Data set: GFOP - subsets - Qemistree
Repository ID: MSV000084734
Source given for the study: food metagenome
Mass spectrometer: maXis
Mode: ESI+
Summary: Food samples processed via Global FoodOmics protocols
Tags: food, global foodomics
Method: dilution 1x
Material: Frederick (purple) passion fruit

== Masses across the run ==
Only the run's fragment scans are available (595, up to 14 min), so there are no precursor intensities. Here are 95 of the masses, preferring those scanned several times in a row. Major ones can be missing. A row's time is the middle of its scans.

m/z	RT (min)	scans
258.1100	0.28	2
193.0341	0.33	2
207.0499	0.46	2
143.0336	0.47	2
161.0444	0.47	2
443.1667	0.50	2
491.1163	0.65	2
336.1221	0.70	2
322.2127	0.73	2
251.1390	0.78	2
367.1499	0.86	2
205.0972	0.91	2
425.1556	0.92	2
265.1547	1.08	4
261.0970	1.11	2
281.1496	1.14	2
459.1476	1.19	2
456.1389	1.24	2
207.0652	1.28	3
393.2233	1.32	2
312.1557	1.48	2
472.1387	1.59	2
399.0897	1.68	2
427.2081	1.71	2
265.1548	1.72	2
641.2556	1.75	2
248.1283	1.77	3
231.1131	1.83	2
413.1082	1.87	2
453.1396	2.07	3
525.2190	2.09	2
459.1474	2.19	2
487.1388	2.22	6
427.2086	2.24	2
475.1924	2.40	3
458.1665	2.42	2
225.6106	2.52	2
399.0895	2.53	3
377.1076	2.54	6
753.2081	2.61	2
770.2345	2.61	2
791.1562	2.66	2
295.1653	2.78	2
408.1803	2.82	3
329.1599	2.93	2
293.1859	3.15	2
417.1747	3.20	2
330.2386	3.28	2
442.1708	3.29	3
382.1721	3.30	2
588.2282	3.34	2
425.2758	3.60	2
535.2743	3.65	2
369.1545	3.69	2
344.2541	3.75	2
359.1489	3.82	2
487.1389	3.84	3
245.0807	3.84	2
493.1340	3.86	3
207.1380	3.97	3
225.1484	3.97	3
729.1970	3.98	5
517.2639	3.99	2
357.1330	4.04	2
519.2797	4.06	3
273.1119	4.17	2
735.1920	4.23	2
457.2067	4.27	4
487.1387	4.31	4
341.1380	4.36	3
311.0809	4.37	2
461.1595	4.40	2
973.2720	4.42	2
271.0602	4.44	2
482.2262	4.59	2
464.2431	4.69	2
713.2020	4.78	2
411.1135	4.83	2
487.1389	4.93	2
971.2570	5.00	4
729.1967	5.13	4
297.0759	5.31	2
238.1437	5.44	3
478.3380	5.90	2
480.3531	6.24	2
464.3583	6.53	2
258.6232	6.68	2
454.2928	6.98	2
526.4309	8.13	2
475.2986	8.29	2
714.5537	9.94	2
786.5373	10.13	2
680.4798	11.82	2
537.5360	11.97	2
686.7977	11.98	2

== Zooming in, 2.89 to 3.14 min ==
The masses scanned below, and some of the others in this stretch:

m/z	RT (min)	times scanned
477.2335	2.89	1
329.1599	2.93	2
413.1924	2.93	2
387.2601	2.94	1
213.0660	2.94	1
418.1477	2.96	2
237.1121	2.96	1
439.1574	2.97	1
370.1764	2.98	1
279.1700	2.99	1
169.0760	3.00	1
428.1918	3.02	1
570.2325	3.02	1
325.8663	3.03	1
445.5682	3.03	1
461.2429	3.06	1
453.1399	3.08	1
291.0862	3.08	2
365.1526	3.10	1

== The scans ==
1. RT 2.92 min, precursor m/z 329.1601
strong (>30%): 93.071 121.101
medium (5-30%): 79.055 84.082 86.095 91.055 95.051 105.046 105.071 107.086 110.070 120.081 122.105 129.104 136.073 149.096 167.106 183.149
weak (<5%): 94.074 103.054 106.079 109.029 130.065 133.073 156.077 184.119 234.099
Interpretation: Likely formula C16H24O7 ([M+H]+, ion C16H25O7+). A better scan would help confirm this.
Peak assignments:
  167.106 = C10H15O2+
  149.096 = C10H13O+
  121.101 = C9H13+
  107.086 = C8H11+
  93.071 = C7H9+
  91.055 = C7H7+
  79.055 = C6H7+

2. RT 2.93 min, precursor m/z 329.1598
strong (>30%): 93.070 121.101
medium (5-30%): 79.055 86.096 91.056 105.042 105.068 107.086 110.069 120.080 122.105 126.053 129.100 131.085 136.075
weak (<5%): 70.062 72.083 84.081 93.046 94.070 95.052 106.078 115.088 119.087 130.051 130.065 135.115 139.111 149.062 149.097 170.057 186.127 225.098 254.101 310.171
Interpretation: Likely formula C16H24O7 ([M+H]+, ion C16H25O7+). A better scan would help confirm this.
Peak assignments:
  131.085 = C10H11+
  121.101 = C9H13+
  107.086 = C8H11+
  93.070 = C7H9+
  79.055 = C6H7+

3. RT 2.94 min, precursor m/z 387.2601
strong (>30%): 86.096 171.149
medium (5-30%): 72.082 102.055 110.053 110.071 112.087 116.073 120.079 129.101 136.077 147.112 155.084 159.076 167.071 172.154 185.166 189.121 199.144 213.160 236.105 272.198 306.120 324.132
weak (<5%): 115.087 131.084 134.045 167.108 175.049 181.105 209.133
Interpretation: Tentative composition C18H35N4O5+.
Peak assignments:
  213.160 = C11H21N2O2+
  199.144 = C10H19N2O2+
  185.166 = C10H21N2O+
  175.049 = C9H7N2O2+
  171.149 = C9H19N2O+
  167.071 = C9H11O3+
  159.076 = C6H11N2O3+
  147.112 = C6H15N2O2+
  134.045 = C4H8NO4+
  129.101 = C6H13N2O+
  115.087 = C5H11N2O+
  112.087 = C5H10N3+
  110.071 = C5H8N3+
  102.055 = C4H8NO2+
  86.096 = C5H12N+

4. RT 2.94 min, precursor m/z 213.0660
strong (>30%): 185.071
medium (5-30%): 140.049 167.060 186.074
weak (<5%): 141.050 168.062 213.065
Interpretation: Likely formula C12H8N2O2 ([M+H]+, ion C12H9N2O2+).
Peak assignments:
  213.065 = precursor
  185.071 = C11H9N2O+
  167.060 = C11H7N2+
  140.049 = C10H6N+
Candidates for C12H8N2O2 [M+H]+, with the chance of each:
  9H-pyrido[3,4-b]indole-3-carboxylic acid, O=C(O)c1cc2c(cn1)[nH]c1ccccc12 (0.24)
  1,6-Phenazinediol, O=c1cccc2[nH]c3c(O)cccc3nc1-2 (0.05)
  not listed (0.71)

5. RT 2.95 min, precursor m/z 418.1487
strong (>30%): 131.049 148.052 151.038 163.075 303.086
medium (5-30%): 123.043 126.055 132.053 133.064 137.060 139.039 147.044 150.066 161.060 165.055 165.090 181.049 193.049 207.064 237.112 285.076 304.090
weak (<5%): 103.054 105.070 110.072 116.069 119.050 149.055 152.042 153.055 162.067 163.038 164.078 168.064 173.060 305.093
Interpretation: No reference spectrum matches. No formula scored well. Low-mass fragments fit 151.038 C8H7O3+, 139.039 C7H7O3+, 137.060 C8H9O2+, 133.064 C9H9O+, 126.055 C6H8NO2+.

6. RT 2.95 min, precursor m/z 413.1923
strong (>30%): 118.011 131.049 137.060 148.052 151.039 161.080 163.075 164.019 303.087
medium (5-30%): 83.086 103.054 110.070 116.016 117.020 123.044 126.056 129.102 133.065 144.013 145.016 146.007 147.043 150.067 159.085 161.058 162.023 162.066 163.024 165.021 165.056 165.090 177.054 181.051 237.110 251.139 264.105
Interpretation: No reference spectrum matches. No formula scored well. Mass differences fit C6H10O5 to 251.139. Low-mass fragments fit 129.102 C6H13N2O+, 123.044 C7H7O2+, 103.054 C8H7+.

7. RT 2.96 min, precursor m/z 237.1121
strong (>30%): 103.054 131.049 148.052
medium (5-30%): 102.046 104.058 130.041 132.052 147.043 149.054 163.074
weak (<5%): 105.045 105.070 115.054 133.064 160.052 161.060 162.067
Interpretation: Ion formula C13H17O4+; adduct and structure open.
Peak assignments:
  148.052 = C9H8O2+•
  147.043 = C9H7O2+
  131.049 = C9H7O+
  130.041 = C9H6O+•
  103.054 = C8H7+

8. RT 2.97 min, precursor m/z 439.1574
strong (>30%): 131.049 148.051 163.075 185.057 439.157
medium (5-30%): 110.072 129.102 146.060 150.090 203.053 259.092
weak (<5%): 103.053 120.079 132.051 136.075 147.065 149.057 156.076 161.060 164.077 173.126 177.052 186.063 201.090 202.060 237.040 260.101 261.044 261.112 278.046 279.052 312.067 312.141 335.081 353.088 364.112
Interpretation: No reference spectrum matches. No formula scored well. Low-mass fragments fit 136.075 C8H10NO+, 129.102 C6H13N2O+, 110.072 C5H8N3+.

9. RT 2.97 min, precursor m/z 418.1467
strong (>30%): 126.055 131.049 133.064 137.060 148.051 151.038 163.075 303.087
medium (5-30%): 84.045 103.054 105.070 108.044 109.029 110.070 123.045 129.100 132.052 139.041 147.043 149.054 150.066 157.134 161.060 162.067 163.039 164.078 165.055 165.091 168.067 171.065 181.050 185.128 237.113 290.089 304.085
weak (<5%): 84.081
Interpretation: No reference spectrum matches. No formula scored well. Low-mass fragments fit 171.065 C8H11O4+, 151.038 C8H7O3+, 137.060 C8H9O2+, 126.055 C6H8NO2+, 108.044 C6H6NO+, 105.070 C8H9+, 103.054 C8H7+.

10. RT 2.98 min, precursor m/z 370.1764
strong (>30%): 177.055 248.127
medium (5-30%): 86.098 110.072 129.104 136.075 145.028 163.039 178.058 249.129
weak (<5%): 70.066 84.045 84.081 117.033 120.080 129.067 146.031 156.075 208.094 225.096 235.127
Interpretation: Tentative composition C20H24N3O4+.
Peak assignments:
  248.127 = C14H18NO3+
  177.055 = C10H9O3+
  163.039 = C9H7O3+
  145.028 = C9H5O2+
  136.075 = C8H10NO+
  117.033 = C8H5O+
  110.072 = C5H8N3+

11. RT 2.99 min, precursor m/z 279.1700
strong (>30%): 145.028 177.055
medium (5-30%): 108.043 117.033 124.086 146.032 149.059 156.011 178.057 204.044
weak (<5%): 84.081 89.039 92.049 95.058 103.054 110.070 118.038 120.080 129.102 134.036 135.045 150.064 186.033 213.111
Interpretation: Tentatively Feruloylcadaverine, COc1cc(C=CC(=O)NCCCCCN)ccc1O (C15H22N2O3, [M+H]+). Likely class: Cinnamic acids and derivatives.
Peak assignments:
  177.055 = C10H9O3+
  149.059 = C9H9O2+
  145.028 = C9H5O2+
  117.033 = C8H5O+
  108.043 = C6H6NO+
  92.049 = C6H6N+
Candidates for C15H22N2O3 [M+H]+, with the chance of each:
  Feruloylcadaverine, COc1cc(C=CC(=O)NCCCCCN)ccc1O (0.69)
  not listed (0.31)

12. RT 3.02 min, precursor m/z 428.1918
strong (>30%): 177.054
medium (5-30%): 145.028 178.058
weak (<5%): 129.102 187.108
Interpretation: Ion formula C20H30NO9+; adduct and structure open.
Peak assignments:
  177.054 = C10H9O3+
  145.028 = C9H5O2+

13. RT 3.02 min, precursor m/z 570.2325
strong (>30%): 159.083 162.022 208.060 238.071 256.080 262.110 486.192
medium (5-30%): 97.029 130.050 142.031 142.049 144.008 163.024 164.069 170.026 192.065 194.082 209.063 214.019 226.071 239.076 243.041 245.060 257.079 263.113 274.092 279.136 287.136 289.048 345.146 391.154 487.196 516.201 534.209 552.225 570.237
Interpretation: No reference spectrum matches. No formula scored well. Mass differences fit 3 H2O to 516.201. Low-mass fragments fit 142.049 C6H8NO3+, 130.050 C5H8NO3+.

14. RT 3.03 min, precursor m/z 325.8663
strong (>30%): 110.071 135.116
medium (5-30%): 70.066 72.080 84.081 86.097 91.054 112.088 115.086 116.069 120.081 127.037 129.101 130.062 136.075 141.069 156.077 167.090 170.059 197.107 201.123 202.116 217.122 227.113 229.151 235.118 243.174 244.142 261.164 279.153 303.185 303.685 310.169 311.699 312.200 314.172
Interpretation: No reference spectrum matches. No formula scored well. Low-mass fragments fit 120.081 C8H10N+, 115.086 C5H11N2O+, 110.071 C5H8N3+, 84.081 C5H10N+, 72.080 C4H10N+. Commonly read as 120.081 (phenylalanine immonium), 110.071 (histidine immonium), though other structures fit.

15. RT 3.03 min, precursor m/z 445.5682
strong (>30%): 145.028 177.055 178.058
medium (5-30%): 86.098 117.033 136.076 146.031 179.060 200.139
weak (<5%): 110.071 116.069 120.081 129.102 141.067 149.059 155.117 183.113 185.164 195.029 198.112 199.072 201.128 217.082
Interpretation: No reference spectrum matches. No formula scored well. Low-mass fragments fit 136.076 C8H10NO+, 117.033 C8H5O+.

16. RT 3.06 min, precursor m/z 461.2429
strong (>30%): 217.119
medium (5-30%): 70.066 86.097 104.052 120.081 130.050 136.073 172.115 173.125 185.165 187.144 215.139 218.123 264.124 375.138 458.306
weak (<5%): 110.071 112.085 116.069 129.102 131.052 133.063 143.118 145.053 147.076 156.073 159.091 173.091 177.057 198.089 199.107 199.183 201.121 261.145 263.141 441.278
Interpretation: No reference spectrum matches. No formula scored well. Low-mass fragments fit 130.050 C5H8NO3+, 86.097 C5H12N+. Commonly read as 86.097 (leucine or isoleucine immonium), though other structures fit.

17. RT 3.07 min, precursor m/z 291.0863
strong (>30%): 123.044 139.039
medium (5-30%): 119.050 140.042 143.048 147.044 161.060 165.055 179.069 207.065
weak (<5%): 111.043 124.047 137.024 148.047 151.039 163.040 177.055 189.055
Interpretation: Level 2: epicatechin | C15H14O6 | [M+H]+ | Oc1cc(O)c2c(c1)OC(c1ccc(O)c(O)c1)C(O)C2 Alternative with the same formula: 3`,4,4`,5,7-Pentahydroxyflavan (Oc1cc(O)c2c(c1)OC(c1ccc(O)c(O)c1)CC2O). Belongs to Phenylpropanoids and polyketides > Flavonoids.
Peak assignments:
  207.065 = C11H11O4+
  189.055 = C11H9O3+
  179.069 = C10H11O3+
  177.055 = C10H9O3+
  165.055 = C9H9O3+
  163.040 = C9H7O3+
  161.060 = C10H9O2+
  151.039 = C8H7O3+
  147.044 = C9H7O2+
  143.048 = C10H7O+
  139.039 = C7H7O3+
  137.024 = C7H5O3+
  123.044 = C7H7O2+
  119.050 = C8H7O+
  111.043 = C6H7O2+

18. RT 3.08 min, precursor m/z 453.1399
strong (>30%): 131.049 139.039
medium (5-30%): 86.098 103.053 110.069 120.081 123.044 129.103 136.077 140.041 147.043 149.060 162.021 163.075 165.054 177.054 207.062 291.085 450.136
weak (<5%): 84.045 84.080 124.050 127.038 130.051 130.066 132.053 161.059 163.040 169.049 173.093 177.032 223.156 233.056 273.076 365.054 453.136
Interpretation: Likely formula C21H24O11 ([M+H]+, ion C21H25O11+). Likely class: Flavonoids.
Peak assignments:
  453.136 = precursor
  177.054 = C10H9O3+
  165.054 = C9H9O3+
  163.075 = C10H11O2+
  161.059 = C10H9O2+
  149.060 = C9H9O2+
  147.043 = C9H7O2+
  139.039 = C7H7O3+
  131.049 = C9H7O+
  123.044 = C7H7O2+
Candidates for C21H24O11 [M+H]+, with the chance of each:
  Catechin 7-O-glucopyranoside, OCC1OC(Oc2cc(O)c3c(c2)OC(c2ccc(O)c(O)c2)C(O)C3)C(O)C(O)C1O (0.21)
  Catechin 3-O-glucose, OCC1OC(OC2Cc3c(O)cc(O)cc3OC2c2ccc(O)c(O)c2)C(O)C(O)C1O (0.08)
  Catechin-5-O-glucoside, OCC1OC(Oc2cc(O)cc3c2CC(O)C(c2ccc(O)c(O)c2)O3)C(O)C(O)C1O (0.06)
  Catechin 3'-glucoside, OCC1OC(Oc2cc(C3Oc4cc(O)cc(O)c4CC3O)ccc2O)C(O)C(O)C1O (0.03)
  not listed (0.62)

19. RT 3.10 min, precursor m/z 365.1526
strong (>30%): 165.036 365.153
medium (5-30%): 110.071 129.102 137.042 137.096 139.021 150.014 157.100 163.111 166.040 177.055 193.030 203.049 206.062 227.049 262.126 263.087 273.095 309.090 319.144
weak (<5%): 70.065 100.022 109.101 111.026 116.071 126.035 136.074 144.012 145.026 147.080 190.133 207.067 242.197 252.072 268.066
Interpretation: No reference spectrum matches. No formula scored well. Mass differences fit C4H8 to 309.090. Low-mass fragments fit 163.111 C11H15O+, 137.096 C9H13O+, 129.102 C6H13N2O+, 110.071 C5H8N3+.

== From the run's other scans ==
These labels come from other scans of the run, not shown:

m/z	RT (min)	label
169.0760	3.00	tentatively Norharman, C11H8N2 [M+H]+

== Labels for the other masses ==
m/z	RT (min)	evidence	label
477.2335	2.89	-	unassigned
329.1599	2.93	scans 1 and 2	probably C16H24O7 [M+H]+
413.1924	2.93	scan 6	unassigned
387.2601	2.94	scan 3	tentatively C18H35N4O5+
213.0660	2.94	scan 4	probably C12H8N2O2 [M+H]+
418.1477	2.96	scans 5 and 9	unassigned
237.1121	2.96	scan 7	C13H17O4+
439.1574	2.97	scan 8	unassigned
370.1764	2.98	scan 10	tentatively C20H24N3O4+
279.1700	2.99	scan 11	tentatively Feruloylcadaverine, C15H22N2O3 [M+H]+
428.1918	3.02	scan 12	C20H30NO9+
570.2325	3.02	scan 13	unassigned
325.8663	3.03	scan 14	unassigned
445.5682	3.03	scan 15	unassigned
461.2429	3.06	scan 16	unassigned
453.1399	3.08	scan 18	probably C21H24O11 [M+H]+
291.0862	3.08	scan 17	putatively epicatechin or an isomer, C15H14O6 [M+H]+
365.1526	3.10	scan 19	unassigned